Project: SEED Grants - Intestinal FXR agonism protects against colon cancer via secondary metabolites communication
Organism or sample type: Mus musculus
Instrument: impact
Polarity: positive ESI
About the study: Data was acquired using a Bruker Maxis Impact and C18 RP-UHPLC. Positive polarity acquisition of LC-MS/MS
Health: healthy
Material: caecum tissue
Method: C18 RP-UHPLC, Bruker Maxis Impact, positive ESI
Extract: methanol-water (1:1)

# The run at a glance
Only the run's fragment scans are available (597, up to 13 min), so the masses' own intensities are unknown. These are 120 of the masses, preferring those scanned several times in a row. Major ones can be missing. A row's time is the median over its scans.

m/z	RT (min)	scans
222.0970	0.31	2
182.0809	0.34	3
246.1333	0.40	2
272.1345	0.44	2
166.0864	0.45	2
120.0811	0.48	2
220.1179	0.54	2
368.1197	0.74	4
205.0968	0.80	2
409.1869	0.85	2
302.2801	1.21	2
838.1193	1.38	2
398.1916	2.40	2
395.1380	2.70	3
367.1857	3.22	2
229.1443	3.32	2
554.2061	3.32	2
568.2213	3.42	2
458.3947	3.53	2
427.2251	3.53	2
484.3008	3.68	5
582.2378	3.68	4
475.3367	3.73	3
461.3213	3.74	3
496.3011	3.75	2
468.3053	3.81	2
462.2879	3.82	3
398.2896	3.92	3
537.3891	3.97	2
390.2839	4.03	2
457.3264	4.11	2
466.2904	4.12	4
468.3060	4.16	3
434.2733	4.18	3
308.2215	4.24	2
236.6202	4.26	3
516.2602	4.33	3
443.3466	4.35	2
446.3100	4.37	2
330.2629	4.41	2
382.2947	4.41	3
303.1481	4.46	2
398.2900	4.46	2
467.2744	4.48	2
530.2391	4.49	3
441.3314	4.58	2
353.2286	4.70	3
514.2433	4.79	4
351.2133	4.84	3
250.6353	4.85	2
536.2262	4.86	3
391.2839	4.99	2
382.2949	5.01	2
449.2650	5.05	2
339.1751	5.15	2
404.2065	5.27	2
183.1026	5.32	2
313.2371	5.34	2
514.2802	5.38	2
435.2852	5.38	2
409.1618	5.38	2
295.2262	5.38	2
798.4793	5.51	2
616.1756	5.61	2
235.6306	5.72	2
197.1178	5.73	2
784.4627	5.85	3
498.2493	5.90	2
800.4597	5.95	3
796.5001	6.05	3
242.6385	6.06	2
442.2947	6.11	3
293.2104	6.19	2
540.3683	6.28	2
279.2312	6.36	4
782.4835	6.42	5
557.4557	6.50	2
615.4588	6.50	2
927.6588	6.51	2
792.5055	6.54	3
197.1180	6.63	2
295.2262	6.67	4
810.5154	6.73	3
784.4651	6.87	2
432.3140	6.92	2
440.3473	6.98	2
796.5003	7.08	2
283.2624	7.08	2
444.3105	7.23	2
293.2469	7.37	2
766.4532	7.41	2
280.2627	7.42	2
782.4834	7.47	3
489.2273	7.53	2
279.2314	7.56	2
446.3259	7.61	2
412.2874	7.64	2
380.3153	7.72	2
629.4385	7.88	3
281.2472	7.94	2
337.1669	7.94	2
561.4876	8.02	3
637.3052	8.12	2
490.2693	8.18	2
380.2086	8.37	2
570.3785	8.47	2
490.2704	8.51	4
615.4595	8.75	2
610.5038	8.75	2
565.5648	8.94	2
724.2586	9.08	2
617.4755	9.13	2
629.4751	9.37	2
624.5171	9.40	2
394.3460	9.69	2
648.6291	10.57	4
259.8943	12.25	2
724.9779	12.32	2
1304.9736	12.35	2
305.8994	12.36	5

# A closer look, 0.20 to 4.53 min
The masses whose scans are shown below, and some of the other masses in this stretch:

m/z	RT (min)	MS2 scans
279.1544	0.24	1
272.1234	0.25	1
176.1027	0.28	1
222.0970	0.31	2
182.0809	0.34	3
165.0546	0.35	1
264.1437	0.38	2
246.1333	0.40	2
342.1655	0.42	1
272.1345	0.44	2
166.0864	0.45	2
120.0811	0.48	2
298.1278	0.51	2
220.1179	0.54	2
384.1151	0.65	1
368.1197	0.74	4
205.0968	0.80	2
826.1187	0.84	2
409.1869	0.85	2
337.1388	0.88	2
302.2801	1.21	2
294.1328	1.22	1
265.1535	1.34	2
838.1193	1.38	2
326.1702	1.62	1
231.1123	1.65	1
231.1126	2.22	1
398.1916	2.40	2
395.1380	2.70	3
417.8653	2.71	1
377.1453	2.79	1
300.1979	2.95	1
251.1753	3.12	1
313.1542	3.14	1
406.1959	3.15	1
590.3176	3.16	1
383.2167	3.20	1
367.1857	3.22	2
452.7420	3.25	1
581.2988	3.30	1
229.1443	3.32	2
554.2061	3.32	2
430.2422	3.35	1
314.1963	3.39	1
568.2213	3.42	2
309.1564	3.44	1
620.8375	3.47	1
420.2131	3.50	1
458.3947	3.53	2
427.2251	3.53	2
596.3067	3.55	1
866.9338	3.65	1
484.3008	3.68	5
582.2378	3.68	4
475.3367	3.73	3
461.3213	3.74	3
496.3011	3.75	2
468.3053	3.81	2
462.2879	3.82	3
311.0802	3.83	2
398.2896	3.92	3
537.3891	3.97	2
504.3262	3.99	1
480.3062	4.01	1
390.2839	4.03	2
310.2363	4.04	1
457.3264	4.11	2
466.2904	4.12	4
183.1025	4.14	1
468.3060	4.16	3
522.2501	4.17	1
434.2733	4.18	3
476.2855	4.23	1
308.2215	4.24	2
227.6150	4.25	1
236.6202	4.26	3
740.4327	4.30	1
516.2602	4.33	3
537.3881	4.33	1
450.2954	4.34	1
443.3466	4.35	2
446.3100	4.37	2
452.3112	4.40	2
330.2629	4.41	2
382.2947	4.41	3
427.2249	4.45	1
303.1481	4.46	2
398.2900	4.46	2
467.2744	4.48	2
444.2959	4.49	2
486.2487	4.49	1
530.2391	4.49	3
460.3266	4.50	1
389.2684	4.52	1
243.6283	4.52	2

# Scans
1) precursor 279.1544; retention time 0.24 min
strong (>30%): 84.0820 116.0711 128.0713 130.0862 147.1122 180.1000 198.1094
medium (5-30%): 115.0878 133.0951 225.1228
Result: C11H23N2O6+; most likely C11H22N2O6 as [M+H]+. No structure assigned. Estimated probability 0.94. Class: Carboxylic acids and derivatives.
Peak assignments:
225.1228 C11H17N2O3+ (loss of 3 H2O)
147.1122 C6H15N2O2+
130.0862 C6H12NO2+
128.0713 C6H10NO2+
116.0711 C5H10NO2+
Structure candidates for C11H22N2O6 [M+H]+, most likely first:
NC(CCCCNCC(=O)C(O)C(O)CO)C(=O)O: 0.33
NC(CCCCNCC1(O)OCC(O)C1O)C(=O)O: 0.26
not listed: 0.41

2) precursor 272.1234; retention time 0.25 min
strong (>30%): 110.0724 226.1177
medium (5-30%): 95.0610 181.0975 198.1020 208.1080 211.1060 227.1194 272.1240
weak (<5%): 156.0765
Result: C11H18N3O5+; most likely C11H17N3O5 as [M+H]+. No structure assigned. Estimated probability 0.97. Class: Carboxylic acids and derivatives.
Peak assignments:
272.1240 precursor
226.1177 C10H16N3O3+ (loss of CH2O2)
208.1080 C10H14N3O2+ (loss of CH2O2 + H2O)
181.0975 C9H13N2O2+ (loss of C2H5NO3)
156.0765 C6H10N3O2+
95.0610 C5H7N2+
Structure candidates for C11H17N3O5 [M+H]+, most likely first:
NC(Cc1cn(C2CC(O)C(CO)O2)cn1)C(=O)O (in silico): 0.12
not listed: 0.88

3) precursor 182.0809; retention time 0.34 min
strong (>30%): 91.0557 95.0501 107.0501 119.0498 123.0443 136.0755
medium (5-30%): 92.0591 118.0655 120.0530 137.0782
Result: [M+H]+, C9H11NO3, NC(Cc1ccc(O)cc1)C(=O)O, Tyrosine [level 2]. Belongs to Organic acids and derivatives > Carboxylic acids and derivatives.
Peak assignments:
136.0755 C8H10NO+ tyrosine immonium
123.0443 C7H7O2+ (loss of C2H5NO)
119.0498 C8H7O+ (loss of CH5NO2)
107.0501 C7H7O+ hydroxybenzyl
95.0501 C6H7O+ (piece *c1ccc(O)cc1)

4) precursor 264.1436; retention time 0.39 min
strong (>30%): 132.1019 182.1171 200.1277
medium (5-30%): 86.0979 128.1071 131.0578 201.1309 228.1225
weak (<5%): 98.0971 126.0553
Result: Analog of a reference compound (CC(C)(C)C(N)C(=O)OCC(=O)C(O)C(O)C(O)CO); mass difference -30.0106, -CH2O. Formula C11H21NO6, [M+H]+. The formula is firmer than the structure.
Peak assignments:
228.1225 C11H18NO4+ (loss of 2 H2O)
200.1277 C10H18NO3+ (loss of CH2O2 + H2O)
182.1171 C10H16NO2+
132.1019 C6H14NO2+
128.1071 C7H14NO+
126.0553 C6H8NO2+
98.0971 C6H12N+

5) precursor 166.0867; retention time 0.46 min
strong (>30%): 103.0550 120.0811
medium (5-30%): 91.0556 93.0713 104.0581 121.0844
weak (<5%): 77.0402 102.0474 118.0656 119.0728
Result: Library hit: Phenylalanine; C9H11NO2; [M+H]+; NC(Cc1ccccc1)C(=O)O. Belongs to Organic acids and derivatives > Carboxylic acids and derivatives.
Peak assignments:
120.0811 C8H10N+ phenylalanine immonium
103.0550 C8H7+ (loss of CH5NO2)

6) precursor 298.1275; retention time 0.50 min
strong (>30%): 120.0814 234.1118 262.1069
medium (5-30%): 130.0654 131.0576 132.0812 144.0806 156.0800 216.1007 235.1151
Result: C14H20NO6+; most likely C14H19NO6 as [M+H]+. No structure assigned. Estimated probability 0.99. Class: Carboxylic acids and derivatives.
Peak assignments:
262.1069 C14H16NO4+ (loss of 2 H2O)
234.1118 C13H16NO3+ (loss of CH2O2 + H2O)
156.0800 C11H10N+
144.0806 C10H10N+
132.0812 C9H10N+
130.0654 C9H8N+
120.0814 C8H10N+
Structure candidates for C14H19NO6 [M+H]+, most likely first:
O=C(O)C(Cc1ccccc1)NCC1(O)OCC(O)C1O: 0.28
O=CC(NC(Cc1ccccc1)C(=O)O)C(O)C(O)CO (in silico): 0.05
O=C(O)C(Cc1ccccc1)N=CC(O)C(O)C(O)CO (in silico): 0.03
not listed: 0.64

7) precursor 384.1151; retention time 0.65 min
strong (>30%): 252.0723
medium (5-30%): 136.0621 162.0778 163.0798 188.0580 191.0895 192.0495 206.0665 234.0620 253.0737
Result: Formula C14H17N5O8, ion [M+H]+. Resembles S-N6-succinyladenosine (OCC1OC(n2cnc3c(NC(CC(=O)O)C(=O)O)ncnc32)C(O)C1O) but not peak for peak; possibly an isomer. Belongs to Nucleosides, nucleotides, and analogues / Purine nucleosides.
Peak assignments:
252.0723 C9H10N5O4+
234.0620 C9H8N5O3+
192.0495 C6H10NO6+
188.0580 C10H8N2O2+•
162.0778 C7H8N5+
136.0621 C5H6N5+

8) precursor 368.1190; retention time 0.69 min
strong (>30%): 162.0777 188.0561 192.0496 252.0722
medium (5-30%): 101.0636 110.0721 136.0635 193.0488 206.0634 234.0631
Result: C14H18N5O7+; most likely C14H17N5O7 as [M+H]+. No structure assigned. Estimated probability 0.99. Class: Purine nucleosides.
Peak assignments:
252.0722 C9H10N5O4+
193.0488 C10H9O4+
192.0496 C6H10NO6+
188.0561 C8H6N5O+
162.0777 C7H8N5+
136.0635 C7H8N2O+•
110.0721 C5H8N3+
Structure candidates for C14H17N5O7 [M+H]+, most likely first:
O=C(O)CC(Nc1ncnc2c1ncn2C1CC(O)C(CO)O1)C(=O)O (in silico): 0.23
not listed: 0.77

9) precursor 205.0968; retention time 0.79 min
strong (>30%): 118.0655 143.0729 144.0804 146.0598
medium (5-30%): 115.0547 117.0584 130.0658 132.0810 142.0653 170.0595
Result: Level 2: Tryptophan | C11H12N2O2 | [M+H]+ | NC(Cc1c[nH]c2ccccc12)C(=O)O. Belongs to Organoheterocyclic compounds / Indoles and derivatives.
Peak assignments:
170.0595 C11H8NO+ (loss of H2O + NH3)
146.0598 C9H8NO+ (loss of C2H5NO)
144.0804 C10H10N+ (loss of CH3NO2)
143.0729 C10H9N+•
142.0653 C10H8N+ (loss of CH5NO2)
132.0810 C9H10N+ (piece *Cc1c[nH]c2ccccc12)
130.0658 C9H8N+ indolylmethyl (quinolinium)
118.0655 C8H8N+ (piece *c1c[nH]c2ccccc12)
115.0547 C9H7+ (loss of C2H6N2O2)

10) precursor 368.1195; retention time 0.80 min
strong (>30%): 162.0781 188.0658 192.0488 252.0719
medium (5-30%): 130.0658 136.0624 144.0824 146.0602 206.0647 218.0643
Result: C14H18N5O7+; most likely C14H17N5O7 as [M+H]+. No structure assigned. Estimated probability 0.95. Class: Purine nucleosides.
Peak assignments:
252.0719 C9H10N5O4+
218.0643 C6H10N4O5+•
188.0658 C6H10N3O4+
162.0781 C7H8N5+
146.0602 C9H8NO+
136.0624 C5H6N5+
130.0658 C9H8N+
Structure candidates for C14H17N5O7 [M+H]+, most likely first:
O=C(O)CC(Nc1ncnc2c1ncn2C1CC(O)C(CO)O1)C(=O)O (in silico): 0.23
not listed: 0.77

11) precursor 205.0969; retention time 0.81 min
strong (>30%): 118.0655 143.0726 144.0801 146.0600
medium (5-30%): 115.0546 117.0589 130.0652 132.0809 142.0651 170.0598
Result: [M+H]+, C11H12N2O2, NC(Cc1c[nH]c2ccccc12)C(=O)O, Tryptophan [level 2]. Belongs to Organoheterocyclic compounds / Indoles and derivatives.
Peak assignments:
170.0598 C11H8NO+ (loss of H2O + NH3)
146.0600 C9H8NO+ (loss of C2H5NO)
144.0801 C10H10N+ (loss of CH3NO2)
143.0726 C10H9N+•
142.0651 C10H8N+ (loss of CH5NO2)
132.0809 C9H10N+ (piece *Cc1c[nH]c2ccccc12)
130.0652 C9H8N+ indolylmethyl (quinolinium)
118.0655 C8H8N+ (piece *c1c[nH]c2ccccc12)
115.0546 C9H7+ (loss of C2H6N2O2)

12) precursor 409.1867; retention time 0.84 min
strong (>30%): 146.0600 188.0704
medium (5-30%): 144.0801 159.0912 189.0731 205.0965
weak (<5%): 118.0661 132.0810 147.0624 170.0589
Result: Composition C22H25N4O4+; not identified further. Estimated probability 0.99. Class: Indoles and derivatives.
Peak assignments:
205.0965 C11H13N2O2+
188.0704 C11H10NO2+
159.0912 C10H11N2+
146.0600 C9H8NO+
144.0801 C10H10N+

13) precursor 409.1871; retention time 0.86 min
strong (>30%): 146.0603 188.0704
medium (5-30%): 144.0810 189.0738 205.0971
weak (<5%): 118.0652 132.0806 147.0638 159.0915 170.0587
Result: Composition C22H25N4O4+; not identified further. Estimated probability 0.99. Class: Indoles and derivatives.
Peak assignments:
205.0971 C11H13N2O2+
188.0704 C11H10NO2+
159.0915 C10H11N2+
146.0603 C9H8NO+
144.0810 C10H10N+

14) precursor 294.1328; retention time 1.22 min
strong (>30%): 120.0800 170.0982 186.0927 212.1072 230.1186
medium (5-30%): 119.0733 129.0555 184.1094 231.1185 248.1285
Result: C15H20NO5+; most likely C15H19NO5 as [M+H]+. No structure assigned. Estimated probability 0.92. Class: Carboxylic acids and derivatives.
Peak assignments:
248.1285 C14H18NO3+ (loss of CH2O2)
212.1072 C14H14NO+
129.0555 C6H9O3+
120.0800 C8H10N+
119.0733 C8H9N+•
Structure candidates for C15H19NO5 [M+H]+, most likely first:
CC(=O)C(CCC(=O)O)NC(Cc1ccccc1)C(=O)O (in silico): 0.17
not listed: 0.83

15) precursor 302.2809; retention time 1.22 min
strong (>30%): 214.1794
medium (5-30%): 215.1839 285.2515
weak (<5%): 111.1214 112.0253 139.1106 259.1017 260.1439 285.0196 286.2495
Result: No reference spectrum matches. Formula candidates: C16H36N3O2+, score 0.19.

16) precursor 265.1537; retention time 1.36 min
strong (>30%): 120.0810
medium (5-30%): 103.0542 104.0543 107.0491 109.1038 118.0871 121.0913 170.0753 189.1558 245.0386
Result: C14H21N2O3+; most likely C14H20N2O3 as [M+H]+. No structure assigned. Estimated probability 0.95. Class: Carboxylic acids and derivatives.
Peak assignments:
120.0810 C8H10N+
118.0871 C5H12NO2+
107.0491 C7H7O+
103.0542 C8H7+

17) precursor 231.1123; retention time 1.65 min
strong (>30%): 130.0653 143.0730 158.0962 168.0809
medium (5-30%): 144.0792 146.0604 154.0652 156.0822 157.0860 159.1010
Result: [M+H]+ of C13H14N2O2: Tetrahydroharman-3-carboxylic acid, CC1NC(C(=O)O)Cc2c1[nH]c1ccccc21, or an isomer much like it. Estimated probability 0.94. Class: Harmala alkaloids.
Peak assignments:
168.0809 C12H10N+ (loss of CH5NO2)
158.0962 C11H12N+ (loss of C2H3NO2)
154.0652 C11H8N+ (loss of C2H7NO2)
146.0604 C9H8NO+ (loss of C4H7NO)
143.0730 C10H9N+•
130.0653 C9H8N+
Structure candidates for C13H14N2O2 [M+H]+, most likely first:
Tetrahydroharman-3-carboxylic acid, CC1NC(C(=O)O)Cc2c1[nH]c1ccccc21: 0.48
CC1c2c([nH]c3ccccc23)CNC1C(=O)O: 0.04
not listed: 0.48

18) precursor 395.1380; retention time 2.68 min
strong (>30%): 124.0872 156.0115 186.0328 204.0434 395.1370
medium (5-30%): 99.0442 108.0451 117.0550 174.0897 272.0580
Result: C17H23N4O5S+; most likely C17H22N4O5S as [M+H]+. No structure assigned. Estimated probability 0.94. Class: Benzene and substituted derivatives.
Peak assignments:
395.1370 precursor
272.0580 C11H14NO5S+
174.0897 C9H10N4+•
156.0115 C6H6NO2S+
124.0872 C6H10N3+
117.0550 C5H9O3+
108.0451 C6H6NO+
99.0442 C5H7O2+
Structure candidates for C17H22N4O5S [M+H]+, most likely first:
Cc1cc(C)nc(NS(=O)(=O)c2ccc(NC3CC(O)C(CO)O3)cc2)n1 (in silico): 0.17
not listed: 0.83

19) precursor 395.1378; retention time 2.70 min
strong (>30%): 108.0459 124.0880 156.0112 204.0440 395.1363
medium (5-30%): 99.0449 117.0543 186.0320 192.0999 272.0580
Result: C17H23N4O5S+; most likely C17H22N4O5S as [M+H]+. No structure assigned. Estimated probability 0.94. Class: Benzene and substituted derivatives.
Peak assignments:
395.1363 precursor
272.0580 C11H14NO5S+
186.0320 C11H6O3+•
156.0112 C6H6NO2S+
117.0543 C5H9O3+
99.0449 C5H7O2+
Structure candidates for C17H22N4O5S [M+H]+, most likely first:
Cc1cc(C)nc(NS(=O)(=O)c2ccc(NC3CC(O)C(CO)O3)cc2)n1 (in silico): 0.17
not listed: 0.83

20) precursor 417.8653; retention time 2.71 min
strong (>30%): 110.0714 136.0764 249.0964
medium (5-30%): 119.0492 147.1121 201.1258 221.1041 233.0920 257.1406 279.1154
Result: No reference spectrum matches. No confident formula. Small ions: 110.0714 C5H8N3+. Commonly read as 110.0714 (histidine immonium), though other structures fit.

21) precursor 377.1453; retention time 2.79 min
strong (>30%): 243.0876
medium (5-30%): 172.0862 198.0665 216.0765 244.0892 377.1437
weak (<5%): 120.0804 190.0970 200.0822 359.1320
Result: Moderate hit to Riboflavin, Cc1cc2nc3c(=O)[nH]c(=O)nc-3n(CC(O)C(O)C(O)CO)c2cc1C; C17H20N4O6 as [M+H]+. The formula is firmer than the structure. Class: Organoheterocyclic compounds > Pteridines and derivatives.
Peak assignments:
377.1437 precursor
243.0876 C12H11N4O2+
200.0822 C11H10N3O+
198.0665 C11H8N3O+
172.0862 C10H10N3+

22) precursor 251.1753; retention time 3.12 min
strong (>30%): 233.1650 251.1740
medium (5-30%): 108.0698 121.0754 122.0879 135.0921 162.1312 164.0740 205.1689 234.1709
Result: Composition C14H23N2O2+; not identified further. Estimated probability 0.98.
Peak assignments:
251.1740 precursor
233.1650 C14H21N2O+ (loss of H2O)
205.1689 C13H21N2+ (loss of CH2O2)
135.0921 C8H11N2+
121.0754 C7H9N2+

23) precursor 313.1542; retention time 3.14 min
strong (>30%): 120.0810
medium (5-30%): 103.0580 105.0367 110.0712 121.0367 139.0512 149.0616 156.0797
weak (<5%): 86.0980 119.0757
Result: C18H21N2O3+; most likely C18H20N2O3 as [M+H]+. No structure assigned. Estimated probability 0.99. Class: Carboxylic acids and derivatives.
Peak assignments:
139.0512 C6H7N2O2+
120.0810 C8H10N+
Structure candidates for C18H20N2O3 [M+H]+, most likely first:
Phe-Phe, NC(Cc1ccccc1)C(=O)NC(Cc1ccccc1)C(=O)O: 0.38
not listed: 0.62

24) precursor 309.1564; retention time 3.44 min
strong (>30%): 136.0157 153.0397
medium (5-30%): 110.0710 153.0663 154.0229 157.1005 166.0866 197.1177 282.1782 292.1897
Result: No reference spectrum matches. No confident formula. Small ions: 166.0866 C9H12NO2+, 157.1005 C12H13+, 153.0663 C7H9N2O2+, 110.0710 C5H8N3+. Commonly read as 110.0710 (histidine immonium), though other structures fit.

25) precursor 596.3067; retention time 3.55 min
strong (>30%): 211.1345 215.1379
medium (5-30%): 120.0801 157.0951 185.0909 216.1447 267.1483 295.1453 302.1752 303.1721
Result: C31H42N5O7+; most likely C31H41N5O7 as [M+H]+. No structure assigned. Estimated probability 0.95. Class: Polypeptides.
Peak assignments:
302.1752 C18H24NO3+
295.1453 C18H19N2O2+
267.1483 C17H19N2O+
216.1447 C8H18N5O2+
185.0909 C6H11N5O2+•
120.0801 C8H10N+
Structure candidates for C31H41N5O7 [M+H]+, most likely first:
CC(C)C(NC(=O)C1CCCN1C(=O)C(CO)NC(=O)C(Cc1ccccc1)NC(=O)C(N)Cc1ccccc1)C(=O)O (in silico): 0.21
not listed: 0.79

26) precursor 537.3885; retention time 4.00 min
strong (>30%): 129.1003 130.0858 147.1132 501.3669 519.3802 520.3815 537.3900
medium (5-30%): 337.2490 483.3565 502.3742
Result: C30H53N2O6+; most likely C30H52N2O6 as [M+H]+. No structure assigned. Estimated probability 0.93. Class: Steroids and steroid derivatives.
Peak assignments:
537.3900 precursor
519.3802 C30H51N2O5+ (loss of H2O)
501.3669 C30H49N2O4+ (loss of 2 H2O)
483.3565 C30H47N2O3+ (loss of 3 H2O)
337.2490 C19H33N2O3+
147.1132 C6H15N2O2+
130.0858 C6H12NO2+

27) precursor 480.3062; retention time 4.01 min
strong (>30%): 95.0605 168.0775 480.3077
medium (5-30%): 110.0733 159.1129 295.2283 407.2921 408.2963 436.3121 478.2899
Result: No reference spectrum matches. Formula candidates: C25H42N3O6+, score 0.13. Small ions: 159.1129 C7H15N2O2+, 95.0605 C5H7N2+.

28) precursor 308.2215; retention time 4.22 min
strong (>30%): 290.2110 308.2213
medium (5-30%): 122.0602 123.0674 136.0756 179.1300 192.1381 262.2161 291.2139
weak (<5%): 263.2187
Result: C18H30NO3+; most likely C18H29NO3 as [M+H]+. No structure assigned. Estimated probability 1.00. Class: Pyridines and derivatives.
Peak assignments:
308.2213 precursor
290.2110 C18H28NO2+ (loss of H2O)
262.2161 C17H28NO+ (loss of CH2O2)
192.1381 C12H18NO+
179.1300 C11H17NO+•
136.0756 C8H10NO+
122.0602 C7H8NO+

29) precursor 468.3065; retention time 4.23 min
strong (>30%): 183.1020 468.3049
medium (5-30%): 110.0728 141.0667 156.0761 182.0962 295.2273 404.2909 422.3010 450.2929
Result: Composition C24H42N3O6+; not identified further. Estimated probability 0.92.
Peak assignments:
468.3049 precursor
422.3010 C23H40N3O4+ (loss of CH2O2)
404.2909 C23H38N3O3+ (loss of CH2O2 + H2O)
295.2273 C18H31O3+
183.1020 C10H15O3+
182.0962 C13H12N+
156.0761 C6H10N3O2+
141.0667 C6H9N2O2+

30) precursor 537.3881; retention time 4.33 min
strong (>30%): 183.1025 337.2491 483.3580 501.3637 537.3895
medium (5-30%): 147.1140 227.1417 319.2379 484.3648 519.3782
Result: C30H53N2O6+; most likely C30H52N2O6 as [M+H]+. No structure assigned. Estimated probability 0.94. Class: Steroids and steroid derivatives.
Peak assignments:
537.3895 precursor
519.3782 C30H51N2O5+ (loss of H2O)
484.3648 C27H50NO6+ (loss of C3H3N)
483.3580 C30H47N2O3+ (loss of 3 H2O)
337.2491 C19H33N2O3+
319.2379 C19H31N2O2+
183.1025 C10H15O3+

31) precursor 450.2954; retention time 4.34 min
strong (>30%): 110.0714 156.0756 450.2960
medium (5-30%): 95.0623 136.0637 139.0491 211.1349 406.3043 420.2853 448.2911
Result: Composition C24H40N3O5+; not identified further. Estimated probability 0.91. Class: Carboxylic acids and derivatives.
Peak assignments:
420.2853 C23H38N3O4+ (loss of CH2O)
136.0637 C7H8N2O+•
110.0714 C5H8N3+

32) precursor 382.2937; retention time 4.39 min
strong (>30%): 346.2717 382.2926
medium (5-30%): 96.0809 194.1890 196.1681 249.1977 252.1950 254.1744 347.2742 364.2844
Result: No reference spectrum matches. No confident formula. Losses from the precursor: H2O to 364.2844. Small ions: 96.0809 C6H10N+.

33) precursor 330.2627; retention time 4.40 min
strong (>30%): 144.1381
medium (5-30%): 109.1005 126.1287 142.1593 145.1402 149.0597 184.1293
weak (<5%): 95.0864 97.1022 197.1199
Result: Best ion formula, uncertain: C18H36NO4+. Estimated probability 0.84.
Peak assignments:
149.0597 C9H9O2+
144.1381 C8H18NO+
142.1593 C9H20N+
126.1287 C8H16N+
109.1005 C8H13+
95.0864 C7H11+

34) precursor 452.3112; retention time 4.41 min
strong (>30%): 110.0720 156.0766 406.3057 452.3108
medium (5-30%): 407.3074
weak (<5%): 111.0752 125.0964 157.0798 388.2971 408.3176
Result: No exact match. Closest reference: FA 18:2 amide of histidine ([M+H]+ 418.3064), shifted by +34.0055 (+H2O2). Ion C24H42N3O5+, neutral C24H41N3O5. The formula is firmer than the structure.
Peak assignments:
452.3108 precursor
406.3057 C23H40N3O3+ (loss of CH2O2)
156.0766 C6H10N3O2+
110.0720 C5H8N3+

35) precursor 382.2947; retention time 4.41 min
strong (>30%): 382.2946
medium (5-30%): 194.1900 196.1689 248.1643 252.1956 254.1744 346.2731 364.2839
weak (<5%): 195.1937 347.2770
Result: Composition C22H40NO4+; not identified further. Estimated probability 0.98.
Peak assignments:
382.2946 precursor
364.2839 C22H38NO3+ (loss of H2O)
346.2731 C22H36NO2+ (loss of 2 H2O)
254.1744 C14H24NO3+
252.1956 C15H26NO2+
196.1689 C12H22NO+
194.1900 C13H24N+

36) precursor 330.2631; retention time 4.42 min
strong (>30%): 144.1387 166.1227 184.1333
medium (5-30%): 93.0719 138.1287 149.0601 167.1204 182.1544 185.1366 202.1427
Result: Composition C18H36NO4+; not identified further. Estimated probability 0.98.
Peak assignments:
184.1333 C10H18NO2+
182.1544 C11H20NO+
166.1227 C10H16NO+
149.0601 C9H9O2+
144.1387 C8H18NO+

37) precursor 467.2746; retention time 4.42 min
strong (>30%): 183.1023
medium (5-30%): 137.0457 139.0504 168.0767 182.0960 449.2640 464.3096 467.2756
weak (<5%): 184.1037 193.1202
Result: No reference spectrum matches. No confident formula. Small ions: 168.0767 C7H10N3O2+, 139.0504 C6H7N2O2+, 137.0457 C5H5N4O+.

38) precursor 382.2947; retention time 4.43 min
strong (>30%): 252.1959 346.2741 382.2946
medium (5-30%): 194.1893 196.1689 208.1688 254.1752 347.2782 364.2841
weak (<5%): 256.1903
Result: Composition C22H40NO4+; not identified further. Estimated probability 0.98.
Peak assignments:
382.2946 precursor
364.2841 C22H38NO3+ (loss of H2O)
346.2741 C22H36NO2+ (loss of 2 H2O)
256.1903 C14H26NO3+
254.1752 C14H24NO3+
252.1959 C15H26NO2+
208.1688 C13H22NO+
196.1689 C12H22NO+

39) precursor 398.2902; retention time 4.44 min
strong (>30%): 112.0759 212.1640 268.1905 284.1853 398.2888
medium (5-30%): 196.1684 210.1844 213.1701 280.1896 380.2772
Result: Composition C22H40NO5+; not identified further. Estimated probability 0.95.
Peak assignments:
398.2888 precursor
284.1853 C15H26NO4+
280.1896 C16H26NO3+
268.1905 C15H26NO3+
212.1640 C12H22NO2+
210.1844 C13H24NO+
112.0759 C6H10NO+

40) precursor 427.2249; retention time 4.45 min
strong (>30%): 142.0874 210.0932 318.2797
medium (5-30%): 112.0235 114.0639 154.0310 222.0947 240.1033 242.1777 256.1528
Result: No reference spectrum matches. No confident formula.

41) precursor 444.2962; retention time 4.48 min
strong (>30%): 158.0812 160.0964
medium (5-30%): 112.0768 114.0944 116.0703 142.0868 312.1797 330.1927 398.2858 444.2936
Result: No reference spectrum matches. Formula candidates: C23H42NO7+, score 0.18. Small ions: 158.0812 C7H12NO3+, 142.0868 C7H12NO2+, 116.0703 C5H10NO2+.

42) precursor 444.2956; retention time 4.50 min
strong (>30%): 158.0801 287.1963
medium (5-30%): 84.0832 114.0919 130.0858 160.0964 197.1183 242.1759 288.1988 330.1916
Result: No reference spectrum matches. No confident formula. Small ions: 114.0919 C6H12NO+.

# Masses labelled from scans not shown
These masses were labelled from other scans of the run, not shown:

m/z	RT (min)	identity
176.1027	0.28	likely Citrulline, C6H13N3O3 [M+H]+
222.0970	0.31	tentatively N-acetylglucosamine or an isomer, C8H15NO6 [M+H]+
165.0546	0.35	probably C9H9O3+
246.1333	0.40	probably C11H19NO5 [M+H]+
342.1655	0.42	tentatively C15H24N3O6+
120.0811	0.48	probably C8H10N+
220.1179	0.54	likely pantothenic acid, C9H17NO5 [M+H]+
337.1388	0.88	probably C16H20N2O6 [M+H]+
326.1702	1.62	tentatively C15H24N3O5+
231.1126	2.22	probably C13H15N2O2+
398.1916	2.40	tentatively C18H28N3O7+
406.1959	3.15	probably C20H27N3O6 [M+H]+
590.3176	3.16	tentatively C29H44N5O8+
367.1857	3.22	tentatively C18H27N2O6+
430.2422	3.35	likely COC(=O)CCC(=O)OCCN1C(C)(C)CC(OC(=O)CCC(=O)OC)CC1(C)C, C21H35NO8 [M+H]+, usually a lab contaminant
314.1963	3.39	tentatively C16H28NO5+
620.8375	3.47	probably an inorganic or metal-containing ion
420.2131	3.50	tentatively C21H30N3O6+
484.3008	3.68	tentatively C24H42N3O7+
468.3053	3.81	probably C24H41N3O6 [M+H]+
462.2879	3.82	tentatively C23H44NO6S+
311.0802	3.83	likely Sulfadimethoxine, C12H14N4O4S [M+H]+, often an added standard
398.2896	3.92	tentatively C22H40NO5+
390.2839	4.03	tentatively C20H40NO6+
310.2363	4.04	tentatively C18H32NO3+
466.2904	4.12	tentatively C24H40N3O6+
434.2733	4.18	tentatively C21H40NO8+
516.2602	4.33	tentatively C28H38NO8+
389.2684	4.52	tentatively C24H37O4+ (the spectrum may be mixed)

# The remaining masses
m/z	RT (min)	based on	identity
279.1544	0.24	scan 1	probably C11H22N2O6 [M+H]+
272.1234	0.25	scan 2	probably C11H17N3O5 [M+H]+
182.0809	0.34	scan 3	putatively Tyrosine, C9H11NO3 [M+H]+
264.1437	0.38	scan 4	probably C11H21NO6 [M+H]+
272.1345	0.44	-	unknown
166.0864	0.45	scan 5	putatively Phenylalanine, C9H11NO2 [M+H]+
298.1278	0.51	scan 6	probably C14H19NO6 [M+H]+
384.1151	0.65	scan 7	tentatively S-N6-succinyladenosine or an isomer, C14H17N5O8 [M+H]+
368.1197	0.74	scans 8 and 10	probably C14H17N5O7 [M+H]+
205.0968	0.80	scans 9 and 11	putatively Tryptophan, C11H12N2O2 [M+H]+
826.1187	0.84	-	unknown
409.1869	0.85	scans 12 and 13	C22H25N4O4+
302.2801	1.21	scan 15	unknown
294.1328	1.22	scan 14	probably C15H19NO5 [M+H]+
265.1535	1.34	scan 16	probably C14H20N2O3 [M+H]+
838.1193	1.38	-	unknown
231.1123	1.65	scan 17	Tetrahydroharman-3-carboxylic acid or an isomer, C13H14N2O2 [M+H]+
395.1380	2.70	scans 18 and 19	probably C17H22N4O5S [M+H]+
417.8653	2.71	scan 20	unknown
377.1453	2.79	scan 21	tentatively Riboflavin or an isomer, C17H20N4O6 [M+H]+
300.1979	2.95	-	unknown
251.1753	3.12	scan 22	C14H23N2O2+
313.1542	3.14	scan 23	probably C18H20N2O3 [M+H]+
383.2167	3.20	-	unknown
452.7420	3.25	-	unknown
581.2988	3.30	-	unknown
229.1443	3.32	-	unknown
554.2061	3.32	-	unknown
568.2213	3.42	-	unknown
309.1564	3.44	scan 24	unknown
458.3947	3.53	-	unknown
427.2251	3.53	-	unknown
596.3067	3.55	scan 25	probably C31H41N5O7 [M+H]+
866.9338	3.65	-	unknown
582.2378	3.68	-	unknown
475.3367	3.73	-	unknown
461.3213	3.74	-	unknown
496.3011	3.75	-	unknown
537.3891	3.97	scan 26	probably C30H52N2O6 [M+H]+
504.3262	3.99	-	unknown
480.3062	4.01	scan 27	unknown
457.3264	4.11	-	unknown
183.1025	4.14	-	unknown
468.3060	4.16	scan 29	C24H42N3O6+
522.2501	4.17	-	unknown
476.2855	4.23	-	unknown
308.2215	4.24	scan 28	probably C18H29NO3 [M+H]+
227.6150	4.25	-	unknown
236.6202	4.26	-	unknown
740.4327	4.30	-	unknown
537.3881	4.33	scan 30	probably C30H52N2O6 [M+H]+
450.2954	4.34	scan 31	C24H40N3O5+
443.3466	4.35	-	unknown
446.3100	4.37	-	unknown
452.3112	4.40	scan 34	probably C24H41N3O5 [M+H]+
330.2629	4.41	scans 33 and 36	tentatively C18H36NO4+
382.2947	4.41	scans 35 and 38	C22H40NO4+
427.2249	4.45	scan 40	unknown
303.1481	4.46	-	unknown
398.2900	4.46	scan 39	C22H40NO5+
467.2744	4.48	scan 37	unknown
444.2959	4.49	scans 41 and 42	unknown
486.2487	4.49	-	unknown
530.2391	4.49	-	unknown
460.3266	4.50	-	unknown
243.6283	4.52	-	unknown